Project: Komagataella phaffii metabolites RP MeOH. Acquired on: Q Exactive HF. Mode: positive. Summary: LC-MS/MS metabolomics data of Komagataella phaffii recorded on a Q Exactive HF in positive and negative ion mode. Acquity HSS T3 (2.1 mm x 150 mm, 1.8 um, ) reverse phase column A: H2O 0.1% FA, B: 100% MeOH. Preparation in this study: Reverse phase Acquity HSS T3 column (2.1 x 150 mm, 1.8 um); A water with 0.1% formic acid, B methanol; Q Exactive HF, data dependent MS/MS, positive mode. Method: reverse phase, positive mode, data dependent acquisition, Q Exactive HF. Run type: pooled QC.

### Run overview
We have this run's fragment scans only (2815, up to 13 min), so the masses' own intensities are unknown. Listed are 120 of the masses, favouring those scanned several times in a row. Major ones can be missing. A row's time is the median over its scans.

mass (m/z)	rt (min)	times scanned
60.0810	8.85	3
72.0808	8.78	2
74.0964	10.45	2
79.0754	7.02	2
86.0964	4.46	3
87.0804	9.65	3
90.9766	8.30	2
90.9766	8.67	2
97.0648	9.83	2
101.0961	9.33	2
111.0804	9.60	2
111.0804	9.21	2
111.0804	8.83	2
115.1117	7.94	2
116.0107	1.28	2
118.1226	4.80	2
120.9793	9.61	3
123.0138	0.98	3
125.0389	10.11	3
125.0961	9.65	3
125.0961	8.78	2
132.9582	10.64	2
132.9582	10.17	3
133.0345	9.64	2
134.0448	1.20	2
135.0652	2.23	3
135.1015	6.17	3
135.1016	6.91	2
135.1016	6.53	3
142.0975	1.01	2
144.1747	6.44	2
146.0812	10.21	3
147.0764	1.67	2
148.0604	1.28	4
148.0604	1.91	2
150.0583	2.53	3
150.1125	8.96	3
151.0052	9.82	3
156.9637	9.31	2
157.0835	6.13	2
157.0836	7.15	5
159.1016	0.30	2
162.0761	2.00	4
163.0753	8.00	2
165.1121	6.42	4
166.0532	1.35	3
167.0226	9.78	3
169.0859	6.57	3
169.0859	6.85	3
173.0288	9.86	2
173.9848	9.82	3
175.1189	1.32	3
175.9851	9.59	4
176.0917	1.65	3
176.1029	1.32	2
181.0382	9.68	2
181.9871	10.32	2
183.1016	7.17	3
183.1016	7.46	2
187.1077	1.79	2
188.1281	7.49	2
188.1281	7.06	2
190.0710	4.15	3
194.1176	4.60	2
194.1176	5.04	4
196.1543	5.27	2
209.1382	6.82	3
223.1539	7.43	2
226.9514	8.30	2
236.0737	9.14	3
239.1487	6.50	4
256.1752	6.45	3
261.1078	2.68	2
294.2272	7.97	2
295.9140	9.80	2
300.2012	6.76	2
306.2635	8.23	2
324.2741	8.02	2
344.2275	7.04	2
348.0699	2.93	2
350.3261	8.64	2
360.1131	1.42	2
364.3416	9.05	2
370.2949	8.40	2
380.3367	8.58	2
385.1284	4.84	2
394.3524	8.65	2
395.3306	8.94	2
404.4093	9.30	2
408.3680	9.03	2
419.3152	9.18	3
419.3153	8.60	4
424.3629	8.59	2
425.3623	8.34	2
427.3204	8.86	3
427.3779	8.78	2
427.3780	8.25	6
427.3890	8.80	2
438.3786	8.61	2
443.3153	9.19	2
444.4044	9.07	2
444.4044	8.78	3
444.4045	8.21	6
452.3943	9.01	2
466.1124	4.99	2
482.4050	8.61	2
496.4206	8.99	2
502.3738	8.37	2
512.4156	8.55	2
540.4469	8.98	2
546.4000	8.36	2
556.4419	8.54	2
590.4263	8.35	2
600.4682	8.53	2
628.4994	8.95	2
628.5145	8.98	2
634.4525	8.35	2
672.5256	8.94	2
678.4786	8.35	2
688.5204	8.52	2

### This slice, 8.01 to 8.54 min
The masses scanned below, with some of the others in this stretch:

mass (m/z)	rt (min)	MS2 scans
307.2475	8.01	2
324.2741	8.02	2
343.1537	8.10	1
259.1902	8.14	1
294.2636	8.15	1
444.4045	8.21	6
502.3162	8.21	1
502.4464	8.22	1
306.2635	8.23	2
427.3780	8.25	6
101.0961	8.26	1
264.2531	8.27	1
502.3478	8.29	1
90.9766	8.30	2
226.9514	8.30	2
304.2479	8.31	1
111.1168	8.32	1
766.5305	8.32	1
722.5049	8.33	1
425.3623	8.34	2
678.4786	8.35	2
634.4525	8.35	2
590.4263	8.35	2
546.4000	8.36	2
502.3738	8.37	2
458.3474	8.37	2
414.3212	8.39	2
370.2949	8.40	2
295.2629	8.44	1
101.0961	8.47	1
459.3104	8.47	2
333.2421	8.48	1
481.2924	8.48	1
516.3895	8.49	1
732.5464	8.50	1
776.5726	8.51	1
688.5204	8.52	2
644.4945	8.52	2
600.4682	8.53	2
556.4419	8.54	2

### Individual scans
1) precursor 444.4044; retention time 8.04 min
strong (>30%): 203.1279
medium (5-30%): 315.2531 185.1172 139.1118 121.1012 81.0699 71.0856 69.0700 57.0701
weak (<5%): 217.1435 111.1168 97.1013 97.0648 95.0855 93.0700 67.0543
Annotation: C26H54NO4+; most likely C26H50O4 as [M+NH4]+. No structure assigned. (p = 0.92). Class: Fatty Acyls.
Candidates for C26H50O4 [M+NH4]+, with the chance of each:
  bis (2ethylhexyl) sebacate, CCCCC(CC)COC(=O)CCCCCCCCC(=O)OCC(CC)CCCC 22%
  Dioctyl sebacate, CCCCCCCCOC(=O)CCCCCCCCC(=O)OCCCCCCCC 8%
  other 70%
Peak assignments:
  315.2531 C18H35O4+ (C8H19N lost)
  203.1279 C10H19O4+
  185.1172 C10H17O3+
  139.1118 C9H15O+
  121.1012 C9H13+
  97.1013 C7H13+
  81.0699 C6H9+
  71.0856 C5H11+
  69.0700 C5H9+
  57.0701 C4H9+

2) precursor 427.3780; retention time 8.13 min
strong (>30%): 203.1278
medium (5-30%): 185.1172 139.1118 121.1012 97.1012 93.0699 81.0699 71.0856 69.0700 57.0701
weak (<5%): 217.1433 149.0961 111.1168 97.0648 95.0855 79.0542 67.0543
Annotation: Appears at about the same time as scan 1, and together they fit one molecule, C26H50O4, as [M+NH4]+ there and [M+H]+ here. So this ion is probably C26H51O4+.
Candidates for C26H50O4 [M+H]+, with the chance of each:
  bis (2ethylhexyl) sebacate, CCCCC(CC)COC(=O)CCCCCCCCC(=O)OCC(CC)CCCC 11%
  Dioctyl sebacate, CCCCCCCCOC(=O)CCCCCCCCC(=O)OCCCCCCCC 8%
  other 81%
Peak assignments:
  203.1278 C10H19O4+
  185.1172 C10H17O3+
  139.1118 C9H15O+
  121.1012 C9H13+
  97.1012 C7H13+
  93.0699 C7H9+
  81.0699 C6H9+
  71.0856 C5H11+
  69.0700 C5H9+
  57.0701 C4H9+

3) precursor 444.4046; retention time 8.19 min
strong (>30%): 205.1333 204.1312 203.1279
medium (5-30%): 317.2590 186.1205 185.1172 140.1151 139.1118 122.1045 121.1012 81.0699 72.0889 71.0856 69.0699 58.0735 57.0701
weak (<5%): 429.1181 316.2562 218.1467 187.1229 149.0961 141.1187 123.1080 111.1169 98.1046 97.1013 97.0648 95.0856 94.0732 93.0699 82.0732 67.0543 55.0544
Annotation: C26H54NO4+; most likely C26H50O4 as [M+NH4]+. No structure assigned. (p = 0.94). Class: Fatty Acyls.
Candidates for C26H50O4 [M+NH4]+, with the chance of each:
  bis (2ethylhexyl) sebacate, CCCCC(CC)COC(=O)CCCCCCCCC(=O)OCC(CC)CCCC 7%
  Dioctyl sebacate, CCCCCCCCOC(=O)CCCCCCCCC(=O)OCCCCCCCC 7%
  bis(6-methylheptyl) decanedioate, CC(C)CCCCCOC(=O)CCCCCCCCC(=O)OCCCCCC(C)C 4%
  10-O-(2-ethylhexyl) 1-O-octyl decanedioate, CCCCCCCCOC(=O)CCCCCCCCC(=O)OCC(CC)CCCC 4%
  other 78%
Peak assignments:
  203.1279 C10H19O4+
  185.1172 C10H17O3+
  139.1118 C9H15O+
  121.1012 C9H13+
  97.1013 C7H13+
  93.0699 C7H9+
  81.0699 C6H9+
  71.0856 C5H11+
  69.0699 C5H9+
  57.0701 C4H9+

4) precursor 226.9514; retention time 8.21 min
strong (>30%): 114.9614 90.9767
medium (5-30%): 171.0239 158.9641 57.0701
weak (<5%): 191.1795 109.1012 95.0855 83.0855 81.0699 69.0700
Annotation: Reads as salt cluster ion. (p = 0.97)

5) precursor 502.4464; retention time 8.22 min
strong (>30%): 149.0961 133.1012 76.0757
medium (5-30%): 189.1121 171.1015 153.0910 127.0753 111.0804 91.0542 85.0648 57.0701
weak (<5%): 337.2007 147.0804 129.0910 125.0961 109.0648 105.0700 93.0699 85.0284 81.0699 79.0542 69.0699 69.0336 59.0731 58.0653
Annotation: Tentative composition C29H60NO5+. (p = 0.57).
Peak assignments:
  189.1121 C9H17O4+
  171.1015 C9H15O3+
  153.0910 C9H13O2+
  149.0961 C10H13O+
  147.0804 C10H11O+
  133.1012 C10H13+
  127.0753 C7H11O2+
  111.0804 C7H11O+
  91.0542 C7H7+
  85.0648 C5H9O+
  81.0699 C6H9+
  79.0542 C6H7+
  57.0701 C4H9+

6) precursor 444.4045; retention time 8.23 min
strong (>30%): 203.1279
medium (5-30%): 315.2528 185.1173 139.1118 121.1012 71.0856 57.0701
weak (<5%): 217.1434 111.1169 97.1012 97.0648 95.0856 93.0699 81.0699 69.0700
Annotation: C26H54NO4+; most likely C26H50O4 as [M+NH4]+. No structure assigned. (p = 0.93). Class: Fatty Acyls.
Candidates for C26H50O4 [M+NH4]+, with the chance of each:
  bis (2ethylhexyl) sebacate, CCCCC(CC)COC(=O)CCCCCCCCC(=O)OCC(CC)CCCC 22%
  Dioctyl sebacate, CCCCCCCCOC(=O)CCCCCCCCC(=O)OCCCCCCCC 8%
  other 70%
Peak assignments:
  315.2528 C18H35O4+ (C8H19N lost)
  203.1279 C10H19O4+
  185.1173 C10H17O3+
  139.1118 C9H15O+
  121.1012 C9H13+
  81.0699 C6H9+
  71.0856 C5H11+
  69.0700 C5H9+
  57.0701 C4H9+

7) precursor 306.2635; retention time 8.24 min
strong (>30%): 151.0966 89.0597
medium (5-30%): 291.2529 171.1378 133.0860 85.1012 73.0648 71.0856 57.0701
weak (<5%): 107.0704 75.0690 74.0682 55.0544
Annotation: Tentative composition C16H36NO4+. (p = 0.83).
Peak assignments:
  151.0966 C6H15O4+ (C10H21N lost)
  107.0704 C4H11O3+ (C12H25NO lost)
  85.1012 C6H13+
  73.0648 C4H9O+
  71.0856 C5H11+
  57.0701 C4H9+

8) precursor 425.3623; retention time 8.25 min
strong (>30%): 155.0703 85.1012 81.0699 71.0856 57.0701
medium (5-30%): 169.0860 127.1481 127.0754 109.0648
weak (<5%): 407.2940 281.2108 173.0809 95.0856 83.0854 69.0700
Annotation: C26H49O4+; most likely C26H48O4 as [M+H]+. No structure assigned. (p = 0.92).
Candidates for C26H48O4 [M+H]+, with the chance of each:
  DINCH, CC(C)CCCCCCOC(=O)C1CCCCC1C(=O)OCCCCCCC(C)C 39%
  CC(C)CCCCCCCCCCCCCCCOC(=O)C1CCCCC1C(=O)O 10%
  other 51%
Peak assignments:
  173.0809 C8H13O4+
  169.0860 C9H13O3+
  155.0703 C8H11O3+
  127.1481 C9H19+
  127.0754 C7H11O2+
  109.0648 C7H9O+
  95.0856 C7H11+
  85.1012 C6H13+
  81.0699 C6H9+
  71.0856 C5H11+
  69.0700 C5H9+
  57.0701 C4H9+

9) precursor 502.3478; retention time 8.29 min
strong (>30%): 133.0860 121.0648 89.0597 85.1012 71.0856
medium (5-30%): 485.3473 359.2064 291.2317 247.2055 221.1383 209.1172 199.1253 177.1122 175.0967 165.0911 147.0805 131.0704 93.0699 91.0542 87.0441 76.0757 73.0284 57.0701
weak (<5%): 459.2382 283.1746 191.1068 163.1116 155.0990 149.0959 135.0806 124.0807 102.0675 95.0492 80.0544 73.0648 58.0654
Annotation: By mass alone: 165.0911 C10H13O2+, 133.0860 C6H13O3+, 131.0704 C6H11O3+, 121.0648 C8H9O+, 93.0699 C7H9+, 91.0542 C7H7+, 89.0597 C4H9O2+, 87.0441 C4H7O2+, 85.1012 C6H13+, 76.0757 C3H10NO+, 73.0284 C3H5O2+, 71.0856 C5H11+, 57.0701 C4H9+. Possible markers: 133.0860 (polyethylene glycol unit), 89.0597 (polyethylene glycol unit). Ranked ion formulas (unconfirmed): C25H48N3O7+ 0.11. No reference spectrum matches.

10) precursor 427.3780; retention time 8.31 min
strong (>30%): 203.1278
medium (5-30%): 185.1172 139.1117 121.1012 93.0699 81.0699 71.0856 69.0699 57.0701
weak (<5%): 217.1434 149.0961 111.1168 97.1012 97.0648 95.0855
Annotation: This mass peaks at the same time as that of scan 1, and the two masses fit one molecule, C26H50O4, as [M+NH4]+ there and [M+H]+ here. So this ion is probably C26H51O4+.
Candidates for C26H50O4 [M+H]+, with the chance of each:
  bis (2ethylhexyl) sebacate, CCCCC(CC)COC(=O)CCCCCCCCC(=O)OCC(CC)CCCC 11%
  Dioctyl sebacate, CCCCCCCCOC(=O)CCCCCCCCC(=O)OCCCCCCCC 8%
  other 81%
Peak assignments:
  203.1278 C10H19O4+
  185.1172 C10H17O3+
  139.1117 C9H15O+
  121.1012 C9H13+
  97.1012 C7H13+
  93.0699 C7H9+
  81.0699 C6H9+
  71.0856 C5H11+
  69.0699 C5H9+
  57.0701 C4H9+

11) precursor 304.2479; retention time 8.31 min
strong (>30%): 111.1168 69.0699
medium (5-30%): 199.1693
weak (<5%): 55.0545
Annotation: Ion formula C16H34NO4+; adduct and structure open. (p = 1.00). Class: Carboxylic acids and derivatives.
Peak assignments:
  199.1693 C12H23O2+ (C4H11NO2 lost)
  111.1168 C8H15+ (C8H19NO4 lost)
  69.0699 C5H9+

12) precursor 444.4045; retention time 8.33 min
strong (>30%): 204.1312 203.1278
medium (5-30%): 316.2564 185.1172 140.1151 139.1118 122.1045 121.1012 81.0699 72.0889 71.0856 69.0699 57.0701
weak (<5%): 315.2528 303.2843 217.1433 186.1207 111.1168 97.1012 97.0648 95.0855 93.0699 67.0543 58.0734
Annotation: C26H54NO4+; most likely C26H50O4 as [M+NH4]+. No structure assigned. (p = 0.97). Class: Fatty Acyls.
Candidates for C26H50O4 [M+NH4]+, with the chance of each:
  bis (2ethylhexyl) sebacate, CCCCC(CC)COC(=O)CCCCCCCCC(=O)OCC(CC)CCCC 7%
  Dioctyl sebacate, CCCCCCCCOC(=O)CCCCCCCCC(=O)OCCCCCCCC 7%
  bis(6-methylheptyl) decanedioate, CC(C)CCCCCOC(=O)CCCCCCCCC(=O)OCCCCCC(C)C 4%
  10-O-(2-ethylhexyl) 1-O-octyl decanedioate, CCCCCCCCOC(=O)CCCCCCCCC(=O)OCC(CC)CCCC 4%
  other 78%
Peak assignments:
  203.1278 C10H19O4+
  185.1172 C10H17O3+
  139.1118 C9H15O+
  121.1012 C9H13+
  97.1012 C7H13+
  93.0699 C7H9+
  81.0699 C6H9+
  71.0856 C5H11+
  69.0699 C5H9+
  57.0701 C4H9+

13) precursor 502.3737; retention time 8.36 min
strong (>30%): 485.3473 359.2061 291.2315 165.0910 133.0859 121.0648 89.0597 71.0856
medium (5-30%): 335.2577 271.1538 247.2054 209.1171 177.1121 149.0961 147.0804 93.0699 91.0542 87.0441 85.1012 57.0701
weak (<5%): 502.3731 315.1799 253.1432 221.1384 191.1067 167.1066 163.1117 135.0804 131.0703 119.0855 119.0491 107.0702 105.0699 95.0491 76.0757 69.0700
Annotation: C27H52NO7+; most likely C27H48O7 as [M+NH4]+. No structure assigned. (p = 0.99). Class: Benzene and substituted derivatives.
Candidates for C27H48O7 [M+NH4]+, with the chance of each:
  CCCCCCC(C)(C)c1ccc(OCCOCCOCCOCCOCCOCCO)cc1 21%
  CCCCCCCCCc1ccc(OCCOCCOCCOCCOCCOCCO)cc1 14%
  other 65%
Peak assignments:
  502.3731 C27H52NO7+ precursor
  485.3473 C27H49O7+ (NH3 lost)
  359.2061 C18H31O7+ (C9H21N lost)
  315.1799 C16H27O6+ (C11H25NO lost)
  271.1538 C14H23O5+
  247.2054 C17H27O+
  209.1171 C12H17O3+
  165.0910 C10H13O2+
  149.0961 C10H13O+
  147.0804 C10H11O+
  135.0804 C9H11O+
  121.0648 C8H9O+
  93.0699 C7H9+
  91.0542 C7H7+
  87.0441 C4H7O2+
  85.1012 C6H13+
  71.0856 C5H11+
  57.0701 C4H9+

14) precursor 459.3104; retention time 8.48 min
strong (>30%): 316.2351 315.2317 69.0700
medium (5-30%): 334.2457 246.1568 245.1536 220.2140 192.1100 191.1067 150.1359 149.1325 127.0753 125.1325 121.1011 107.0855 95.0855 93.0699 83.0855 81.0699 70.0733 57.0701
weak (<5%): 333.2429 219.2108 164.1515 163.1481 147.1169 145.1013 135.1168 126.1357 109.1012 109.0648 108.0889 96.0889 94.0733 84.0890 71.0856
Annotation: C28H43O5+; most likely C28H42O5 as [M+H]+. No structure assigned. (p = 0.92). Class: Prenol lipids.
Candidates for C28H42O5 [M+H]+, with the chance of each:
  Chaxine B, CC(C)C(C)C=CC(C)C1CCC2C(=CC(=O)OC3(C)CCC(O)CC3=O)C(=O)CCC21C 41%
  CC(C)C(C)C=CC(C)C1CCC2C(=CC(=O)OC3CCC(C)(O)C(=O)C3)C(=O)CCC21C 16%
  other 43%
Peak assignments:
  315.2317 C21H31O2+ (C7H12O3 lost)
  245.1536 C16H21O2+
  219.2108 C16H27+
  191.1067 C12H15O2+
  149.1325 C11H17+
  147.1169 C11H15+
  135.1168 C10H15+
  127.0753 C7H11O2+
  125.1325 C9H17+
  121.1011 C9H13+
  107.0855 C8H11+
  95.0855 C7H11+
  93.0699 C7H9+
  83.0855 C6H11+
  81.0699 C6H9+
  69.0700 C5H9+
  57.0701 C4H9+

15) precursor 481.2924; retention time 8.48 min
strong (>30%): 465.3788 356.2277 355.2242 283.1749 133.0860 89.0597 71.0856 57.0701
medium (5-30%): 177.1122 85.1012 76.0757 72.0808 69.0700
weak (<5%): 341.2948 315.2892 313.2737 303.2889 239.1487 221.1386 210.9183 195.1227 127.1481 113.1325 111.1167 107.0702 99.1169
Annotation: Appears at about the same time as scan 14, and together they fit one molecule, C28H42O5, as [M+H]+ there and [M+Na]+ here. That would make the ion C28H42NaO5+.
Peak assignments:
  355.2242 C21H32NaO3+ (C7H10O2 lost)
  85.1012 C6H13+
  71.0856 C5H11+
  69.0700 C5H9+
  57.0701 C4H9+

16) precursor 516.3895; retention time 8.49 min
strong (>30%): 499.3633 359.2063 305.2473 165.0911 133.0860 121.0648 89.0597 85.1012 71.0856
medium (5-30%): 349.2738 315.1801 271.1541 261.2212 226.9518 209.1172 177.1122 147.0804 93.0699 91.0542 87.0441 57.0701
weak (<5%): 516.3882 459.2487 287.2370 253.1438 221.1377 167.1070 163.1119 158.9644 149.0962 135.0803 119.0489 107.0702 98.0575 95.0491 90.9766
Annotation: Tentatively CCCCCCCCCCc1ccc(OCCOCCOCCOCCOCCOCCO)cc1 or a related isomer (C28H50O7, [M+NH4]+). (p = 0.52).
Candidates for C28H50O7 [M+NH4]+, with the chance of each:
  CCCCCCCCCCc1ccc(OCCOCCOCCOCCOCCOCCO)cc1 30%
  CCCCCCCC(C)(C)c1ccc(OCCOCCOCCOCCOCCOCCO)cc1 (in silico) 3%
  other 67%
Peak assignments:
  516.3882 C28H54NO7+ precursor
  499.3633 C28H51O7+ (NH3 lost)
  359.2063 C18H31O7+ (C10H23N lost)
  315.1801 C16H27O6+
  271.1541 C14H23O5+
  261.2212 C18H29O+
  209.1172 C12H17O3+
  165.0911 C10H13O2+
  163.1119 C11H15O+
  147.0804 C10H11O+
  135.0803 C9H11O+
  121.0648 C8H9O+
  93.0699 C7H9+
  91.0542 C7H7+
  87.0441 C4H7O2+
  85.1012 C6H13+
  71.0856 C5H11+
  57.0701 C4H9+

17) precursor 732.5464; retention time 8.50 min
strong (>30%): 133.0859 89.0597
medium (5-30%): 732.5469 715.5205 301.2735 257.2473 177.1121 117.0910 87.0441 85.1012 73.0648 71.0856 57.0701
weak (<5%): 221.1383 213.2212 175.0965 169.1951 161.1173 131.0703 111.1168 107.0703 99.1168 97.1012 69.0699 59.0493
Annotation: Tentatively CCCCCCCCCCCCOCCOCCOCCOCCOCCOCCOCCOCCOCCOCCOCCOCCO or a related isomer (C36H74O13, [M+NH4]+). (p = 0.53). Class: Organooxygen compounds.
Peak assignments:
  732.5469 C36H78NO13+ precursor
  715.5205 C36H75O13+ (NH3 lost)
  301.2735 C18H37O3+
  257.2473 C16H33O2+
  221.1383 C10H21O5+
  177.1121 C8H17O4+
  133.0859 C6H13O3+
  117.0910 C6H13O2+
  89.0597 C4H9O2+
  87.0441 C4H7O2+
  85.1012 C6H13+
  73.0648 C4H9O+
  71.0856 C5H11+
  59.0493 C3H7O+
  57.0701 C4H9+

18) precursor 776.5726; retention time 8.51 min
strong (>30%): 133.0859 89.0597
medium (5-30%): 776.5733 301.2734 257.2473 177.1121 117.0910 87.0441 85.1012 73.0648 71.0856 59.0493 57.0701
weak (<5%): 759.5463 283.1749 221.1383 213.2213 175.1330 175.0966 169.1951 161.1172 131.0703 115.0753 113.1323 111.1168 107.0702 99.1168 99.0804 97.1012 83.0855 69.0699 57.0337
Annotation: C38H82NO14+; most likely C38H78O14 as [M+NH4]+. No structure assigned. (p = 0.83). Class: Organooxygen compounds.
Peak assignments:
  776.5733 C38H82NO14+ precursor
  759.5463 C38H79O14+ (NH3 lost)
  301.2734 C18H37O3+
  257.2473 C16H33O2+
  221.1383 C10H21O5+
  177.1121 C8H17O4+
  133.0859 C6H13O3+
  117.0910 C6H13O2+
  97.1012 C7H13+
  89.0597 C4H9O2+
  87.0441 C4H7O2+
  85.1012 C6H13+
  73.0648 C4H9O+
  71.0856 C5H11+
  59.0493 C3H7O+
  57.0701 C4H9+
  57.0337 C3H5O+

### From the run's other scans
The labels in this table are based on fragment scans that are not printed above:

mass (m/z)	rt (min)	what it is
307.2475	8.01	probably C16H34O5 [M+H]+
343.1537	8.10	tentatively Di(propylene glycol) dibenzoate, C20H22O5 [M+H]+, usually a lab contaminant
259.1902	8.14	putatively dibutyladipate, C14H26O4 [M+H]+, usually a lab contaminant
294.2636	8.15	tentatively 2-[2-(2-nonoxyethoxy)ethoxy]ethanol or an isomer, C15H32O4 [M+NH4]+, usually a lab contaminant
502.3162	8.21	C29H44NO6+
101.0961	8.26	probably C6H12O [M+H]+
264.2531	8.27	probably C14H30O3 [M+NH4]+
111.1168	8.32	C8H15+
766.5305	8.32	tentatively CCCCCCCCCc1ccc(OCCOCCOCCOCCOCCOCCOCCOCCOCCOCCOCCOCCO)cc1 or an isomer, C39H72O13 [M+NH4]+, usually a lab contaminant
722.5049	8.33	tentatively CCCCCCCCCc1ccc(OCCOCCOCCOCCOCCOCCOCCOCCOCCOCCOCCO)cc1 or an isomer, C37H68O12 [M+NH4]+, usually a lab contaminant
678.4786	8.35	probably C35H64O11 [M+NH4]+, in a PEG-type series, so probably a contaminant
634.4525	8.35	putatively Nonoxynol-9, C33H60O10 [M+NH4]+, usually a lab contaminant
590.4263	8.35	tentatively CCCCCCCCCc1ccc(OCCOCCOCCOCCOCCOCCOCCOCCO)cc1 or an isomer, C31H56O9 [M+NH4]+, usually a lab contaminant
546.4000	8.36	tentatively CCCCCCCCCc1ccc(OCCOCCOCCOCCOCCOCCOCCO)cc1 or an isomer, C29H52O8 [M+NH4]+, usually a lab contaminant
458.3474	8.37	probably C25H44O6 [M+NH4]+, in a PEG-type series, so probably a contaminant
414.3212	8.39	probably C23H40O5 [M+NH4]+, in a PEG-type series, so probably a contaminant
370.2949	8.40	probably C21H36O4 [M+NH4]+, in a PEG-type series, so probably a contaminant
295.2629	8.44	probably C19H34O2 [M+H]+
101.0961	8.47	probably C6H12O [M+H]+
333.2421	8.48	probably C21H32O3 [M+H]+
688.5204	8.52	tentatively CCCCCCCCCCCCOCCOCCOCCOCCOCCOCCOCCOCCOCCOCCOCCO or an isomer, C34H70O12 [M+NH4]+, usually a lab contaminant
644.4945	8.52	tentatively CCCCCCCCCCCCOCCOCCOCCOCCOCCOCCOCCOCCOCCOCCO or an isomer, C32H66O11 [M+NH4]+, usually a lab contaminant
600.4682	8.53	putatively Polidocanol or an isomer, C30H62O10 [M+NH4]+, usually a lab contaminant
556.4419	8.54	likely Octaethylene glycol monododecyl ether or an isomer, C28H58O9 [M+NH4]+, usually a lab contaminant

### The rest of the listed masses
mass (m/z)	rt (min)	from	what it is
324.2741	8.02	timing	probably [M+NH4]+ of the molecule that gives 307.2475 (C16H34O5)
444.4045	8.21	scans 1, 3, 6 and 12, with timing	probably [M+NH4]+ of the molecule that gives 427.3780 (C26H50O4)
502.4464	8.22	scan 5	tentatively C29H60NO5+
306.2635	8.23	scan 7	tentatively C16H36NO4+
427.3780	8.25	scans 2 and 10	probably C26H50O4 [M+H]+
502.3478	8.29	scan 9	no label
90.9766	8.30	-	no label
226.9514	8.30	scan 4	probably a salt cluster ion
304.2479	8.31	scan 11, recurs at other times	C16H34NO4+ (perhaps background, or a peak's tail)
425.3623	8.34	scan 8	probably C26H48O4 [M+H]+
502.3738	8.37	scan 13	probably C27H48O7 [M+NH4]+, in a PEG-type series, so probably a contaminant
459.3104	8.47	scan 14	probably C28H42O5 [M+H]+
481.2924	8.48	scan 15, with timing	probably [M+Na]+ of the molecule that gives 459.3104 (C28H42O5)
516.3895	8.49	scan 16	tentatively CCCCCCCCCCc1ccc(OCCOCCOCCOCCOCCOCCO)cc1 or an isomer, C28H50O7 [M+NH4]+, usually a lab contaminant
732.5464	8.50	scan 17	tentatively CCCCCCCCCCCCOCCOCCOCCOCCOCCOCCOCCOCCOCCOCCOCCOCCO or an isomer, C36H74O13 [M+NH4]+, usually a lab contaminant
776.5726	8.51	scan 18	probably C38H78O14 [M+NH4]+, in a PEG-type series, so probably a contaminant

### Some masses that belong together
- At 8.01 min, 2 masses probably come from one molecule, C16H34O5: 307.2475 [M+H]+ and 324.2741 [M+NH4]+.
- At 8.25 min, 2 masses probably come from one molecule, C26H50O4: 427.3780 [M+H]+ and 444.4045 [M+NH4]+.
- At 8.47 min, 2 masses probably come from one molecule, C28H42O5: 459.3104 [M+H]+ and 481.2924 [M+Na]+.